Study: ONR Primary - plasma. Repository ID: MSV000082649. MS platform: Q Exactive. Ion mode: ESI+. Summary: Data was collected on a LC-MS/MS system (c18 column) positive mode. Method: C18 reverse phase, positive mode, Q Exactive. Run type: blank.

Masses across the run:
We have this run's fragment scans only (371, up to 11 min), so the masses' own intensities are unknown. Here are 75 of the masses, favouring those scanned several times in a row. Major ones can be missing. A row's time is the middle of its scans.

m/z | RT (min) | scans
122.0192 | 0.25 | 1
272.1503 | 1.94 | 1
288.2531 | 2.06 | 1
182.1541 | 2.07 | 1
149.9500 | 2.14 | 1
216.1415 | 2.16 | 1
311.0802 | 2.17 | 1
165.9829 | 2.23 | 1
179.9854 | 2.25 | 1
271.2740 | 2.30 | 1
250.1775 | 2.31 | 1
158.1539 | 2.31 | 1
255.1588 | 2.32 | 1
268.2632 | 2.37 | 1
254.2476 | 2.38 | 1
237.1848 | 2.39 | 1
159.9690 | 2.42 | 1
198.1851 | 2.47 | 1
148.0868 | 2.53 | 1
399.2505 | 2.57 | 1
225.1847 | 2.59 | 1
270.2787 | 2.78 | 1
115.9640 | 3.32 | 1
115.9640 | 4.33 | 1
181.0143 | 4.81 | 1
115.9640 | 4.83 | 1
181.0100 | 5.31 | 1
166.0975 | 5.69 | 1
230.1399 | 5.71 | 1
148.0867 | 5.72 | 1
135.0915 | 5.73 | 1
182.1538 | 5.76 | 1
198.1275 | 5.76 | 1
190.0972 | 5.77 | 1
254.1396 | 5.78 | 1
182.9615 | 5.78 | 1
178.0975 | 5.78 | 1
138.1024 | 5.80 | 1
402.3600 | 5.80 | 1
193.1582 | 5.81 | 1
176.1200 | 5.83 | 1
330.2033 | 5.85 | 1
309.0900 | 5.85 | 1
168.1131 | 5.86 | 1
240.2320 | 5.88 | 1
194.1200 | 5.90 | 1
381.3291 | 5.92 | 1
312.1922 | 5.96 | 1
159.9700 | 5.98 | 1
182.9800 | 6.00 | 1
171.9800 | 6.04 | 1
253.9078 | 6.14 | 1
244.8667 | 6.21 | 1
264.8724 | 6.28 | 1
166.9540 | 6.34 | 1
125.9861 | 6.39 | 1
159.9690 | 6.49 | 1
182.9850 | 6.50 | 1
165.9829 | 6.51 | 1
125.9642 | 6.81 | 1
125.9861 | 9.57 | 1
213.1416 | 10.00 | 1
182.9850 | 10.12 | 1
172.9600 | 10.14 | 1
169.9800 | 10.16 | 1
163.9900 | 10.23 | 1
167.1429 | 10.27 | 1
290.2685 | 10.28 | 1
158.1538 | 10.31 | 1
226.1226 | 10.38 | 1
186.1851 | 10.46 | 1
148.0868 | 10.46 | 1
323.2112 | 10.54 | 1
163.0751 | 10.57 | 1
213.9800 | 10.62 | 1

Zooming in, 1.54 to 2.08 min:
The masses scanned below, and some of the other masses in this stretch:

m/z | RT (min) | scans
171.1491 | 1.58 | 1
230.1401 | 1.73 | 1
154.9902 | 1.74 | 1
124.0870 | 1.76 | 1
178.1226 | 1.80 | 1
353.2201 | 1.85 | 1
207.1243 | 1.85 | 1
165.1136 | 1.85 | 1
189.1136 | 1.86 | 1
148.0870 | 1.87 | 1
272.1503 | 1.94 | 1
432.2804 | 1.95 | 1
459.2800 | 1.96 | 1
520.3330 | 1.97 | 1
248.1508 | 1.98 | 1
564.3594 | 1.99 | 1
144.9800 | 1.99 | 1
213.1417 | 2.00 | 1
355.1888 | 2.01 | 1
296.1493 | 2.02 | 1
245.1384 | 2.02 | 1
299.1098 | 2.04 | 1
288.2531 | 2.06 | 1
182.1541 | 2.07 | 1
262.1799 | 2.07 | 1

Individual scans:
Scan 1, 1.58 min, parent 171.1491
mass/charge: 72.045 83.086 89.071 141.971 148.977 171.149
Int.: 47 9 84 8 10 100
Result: Ion C9H19N2O+, likely [M+H]+ of C9H18N2O; structure open.
Ranked candidates for C9H18N2O [M+H]+: 3-Cyclohexyl-1,1-dimethylurea, CN(C)C(=O)NC1CCCCC1, p=0.14; something else, p=0.86
Peaks: 72.045 = C3H6NO+ loss of C6H13N; 83.086 = C6H11+ loss of C3H8N2O; 89.071 = C3H9N2O+ loss of C6H10; 171.149 = C9H19N2O+ (precursor)

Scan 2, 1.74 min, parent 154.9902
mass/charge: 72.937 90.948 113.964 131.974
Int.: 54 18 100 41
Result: Likely inorganic or metal-containing ion.

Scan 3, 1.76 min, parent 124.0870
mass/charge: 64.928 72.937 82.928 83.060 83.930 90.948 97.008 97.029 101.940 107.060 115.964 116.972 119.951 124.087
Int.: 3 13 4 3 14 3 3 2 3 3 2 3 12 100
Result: Ion C6H10N3+, likely [M+H]+ of C6H9N3; structure open.

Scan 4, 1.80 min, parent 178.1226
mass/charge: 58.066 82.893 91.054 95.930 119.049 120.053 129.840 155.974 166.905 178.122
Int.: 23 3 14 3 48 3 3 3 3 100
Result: The ion is C11H16NO+. Likely class: Benzene and substituted derivatives.
Ranked candidates for C11H16NO [M]+: (3-formylphenyl)methyl-trimethylazanium, C[N+](C)(C)Cc1cccc(C=O)c1, p=0.18; (2-formylphenyl)methyl-trimethylazanium, C[N+](C)(C)Cc1ccccc1C=O, p=0.18; trimethyl(phenacyl)azanium, C[N+](C)(C)CC(=O)c1ccccc1, p=0.16; (4-formylphenyl)methyl-trimethylazanium, C[N+](C)(C)Cc1ccc(C=O)cc1, p=0.04; something else, p=0.44
Peaks: 58.066 = C3H8N+; 91.054 = C7H7+ loss of C4H9NO; 119.049 = C8H7O+ loss of C3H9N; 178.122 = C11H16NO+ (precursor)

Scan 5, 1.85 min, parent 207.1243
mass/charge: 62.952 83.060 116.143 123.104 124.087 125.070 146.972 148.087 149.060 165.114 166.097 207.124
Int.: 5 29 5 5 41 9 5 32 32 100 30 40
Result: Ion C10H15N4O+, likely [M+H]+ of C10H14N4O; structure open.
Peaks: 83.060 = C4H7N2+; 124.087 = C6H10N3+ loss of C4H5NO; 125.070 = C6H9N2O+ loss of C4H6N2; 148.087 = C8H10N3+ loss of C2H5NO; 165.114 = C8H13N4+ loss of C2H2O; 166.097 = C8H12N3O+ loss of C2H3N; 207.124 = C10H15N4O+ (precursor)

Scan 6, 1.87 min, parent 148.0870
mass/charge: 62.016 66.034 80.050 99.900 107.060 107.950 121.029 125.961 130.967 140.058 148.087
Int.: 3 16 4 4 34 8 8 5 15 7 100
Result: The ion is C8H10N3+.
Peaks: 66.034 = C4H4N+ loss of C4H6N2; 80.050 = C5H6N+ loss of C3H4N2; 107.060 = C6H7N2+ loss of C2H3N; 148.087 = C8H10N3+ (precursor)

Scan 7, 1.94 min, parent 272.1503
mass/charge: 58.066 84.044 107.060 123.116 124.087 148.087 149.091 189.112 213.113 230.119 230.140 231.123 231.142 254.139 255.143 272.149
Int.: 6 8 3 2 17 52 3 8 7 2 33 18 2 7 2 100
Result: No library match. Formula: undetermined. Precursor loses H2O to 254.139, C2H2O to 230.140.

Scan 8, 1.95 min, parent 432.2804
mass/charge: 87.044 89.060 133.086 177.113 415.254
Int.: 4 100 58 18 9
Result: Likely Nonaethylene glycol, OCCOCCOCCOCCOCCOCCOCCOCCOCCO (C18H38O10, [M+NH4]+). Likely class: Organooxygen compounds.
Ranked candidates for C18H38O10 [M+NH4]+: Nonaethylene glycol, OCCOCCOCCOCCOCCOCCOCCOCCOCCO, p=0.88; something else, p=0.12
Peaks: 87.044 = C4H7O2+; 89.060 = C4H9O2+ from *CCOCCO; 133.086 = C6H13O3+ from *CCOCCOCCO; 177.113 = C8H17O4+ from *CCOCCOCCOCCO; 415.254 = C18H39O10+ loss of NH3

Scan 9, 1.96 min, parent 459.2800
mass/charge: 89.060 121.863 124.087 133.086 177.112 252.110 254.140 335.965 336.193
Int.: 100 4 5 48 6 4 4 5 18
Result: Likely decaethylene glycol, OCCOCCOCCOCCOCCOCCOCCOCCOCCOCCO (C20H42O11, [M+H]+). Likely class: Organooxygen compounds.
Ranked candidates for C20H42O11 [M+H]+: decaethylene glycol, OCCOCCOCCOCCOCCOCCOCCOCCOCCOCCO, p=0.88; something else, p=0.12
Peaks: 89.060 = C4H9O2+ from *CCOCCO; 133.086 = C6H13O3+ from *CCOCCOCCO; 177.112 = C8H17O4+ from *CCOCCOCCOCCO

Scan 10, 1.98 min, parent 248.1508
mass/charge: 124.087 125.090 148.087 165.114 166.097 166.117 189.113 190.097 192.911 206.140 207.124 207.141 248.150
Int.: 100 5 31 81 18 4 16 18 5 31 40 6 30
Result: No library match. Formula: undetermined. Precursor loses C2H2O to 206.140.

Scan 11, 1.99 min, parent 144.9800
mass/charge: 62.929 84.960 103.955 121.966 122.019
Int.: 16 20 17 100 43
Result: Likely inorganic or metal-containing ion.

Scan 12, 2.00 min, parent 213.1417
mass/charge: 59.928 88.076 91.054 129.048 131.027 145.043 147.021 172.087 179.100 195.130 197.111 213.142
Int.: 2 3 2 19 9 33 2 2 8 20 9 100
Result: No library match. Formula: undetermined. Precursor loses H2O to 195.130.

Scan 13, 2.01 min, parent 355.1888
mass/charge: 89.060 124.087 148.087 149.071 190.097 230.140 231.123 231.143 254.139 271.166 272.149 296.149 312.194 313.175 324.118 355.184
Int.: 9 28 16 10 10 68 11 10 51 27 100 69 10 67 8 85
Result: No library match. Formula: undetermined.

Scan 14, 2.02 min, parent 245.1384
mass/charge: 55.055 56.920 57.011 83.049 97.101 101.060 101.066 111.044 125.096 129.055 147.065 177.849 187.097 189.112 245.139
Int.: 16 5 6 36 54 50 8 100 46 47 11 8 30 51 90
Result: Best ion formula, uncertain: C12H21O5+.
Peaks: 55.055 = C4H7+; 83.049 = C5H7O+; 97.101 = C7H13+; 101.060 = C5H9O2+; 111.044 = C6H7O2+; 125.096 = C8H13O+; 129.055 = C6H9O3+; 147.065 = C6H11O4+ loss of C6H10O; 187.097 = C9H15O4+ loss of C3H6O; 189.112 = C9H17O4+ loss of C3H4O; 245.139 = C12H21O5+ (precursor)

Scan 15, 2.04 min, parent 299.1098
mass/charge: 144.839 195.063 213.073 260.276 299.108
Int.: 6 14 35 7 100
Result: The ion is C12H20NaO7+.
Peaks: 195.063 = C8H12NaO4+; 213.073 = C8H14NaO5+ loss of C4H6O2; 299.108 = C12H20NaO7+ (precursor)

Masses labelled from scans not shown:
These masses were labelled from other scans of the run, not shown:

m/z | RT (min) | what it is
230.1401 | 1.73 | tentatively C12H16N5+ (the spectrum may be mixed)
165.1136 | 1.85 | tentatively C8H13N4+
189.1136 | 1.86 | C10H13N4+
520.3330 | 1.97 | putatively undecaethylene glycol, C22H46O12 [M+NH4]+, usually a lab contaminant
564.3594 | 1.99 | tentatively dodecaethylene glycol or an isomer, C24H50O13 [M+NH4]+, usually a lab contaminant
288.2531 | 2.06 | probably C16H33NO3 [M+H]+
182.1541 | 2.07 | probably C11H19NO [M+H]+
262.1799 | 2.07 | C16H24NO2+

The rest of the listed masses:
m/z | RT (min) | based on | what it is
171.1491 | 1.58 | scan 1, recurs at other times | probably C9H18N2O [M+H]+ (perhaps background, or a peak's tail)
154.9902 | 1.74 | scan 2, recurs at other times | probably an inorganic or metal-containing ion (perhaps background, or a peak's tail)
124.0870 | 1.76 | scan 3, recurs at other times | probably C6H9N3 [M+H]+ (perhaps background, or a peak's tail)
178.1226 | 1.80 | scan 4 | C11H16NO+
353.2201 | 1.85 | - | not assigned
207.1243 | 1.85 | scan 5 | probably C10H14N4O [M+H]+
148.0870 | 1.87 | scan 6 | C8H10N3+
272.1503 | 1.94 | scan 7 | not assigned
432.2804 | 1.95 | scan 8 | likely Nonaethylene glycol, C18H38O10 [M+NH4]+, usually a lab contaminant
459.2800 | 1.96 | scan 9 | likely decaethylene glycol, C20H42O11 [M+H]+, usually a lab contaminant
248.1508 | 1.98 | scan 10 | not assigned
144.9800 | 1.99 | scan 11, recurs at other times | probably an inorganic or metal-containing ion (perhaps background, or a peak's tail)
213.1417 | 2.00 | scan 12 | not assigned
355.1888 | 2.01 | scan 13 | not assigned
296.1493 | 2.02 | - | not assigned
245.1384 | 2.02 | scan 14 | tentatively C12H21O5+
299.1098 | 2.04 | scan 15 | C12H20NaO7+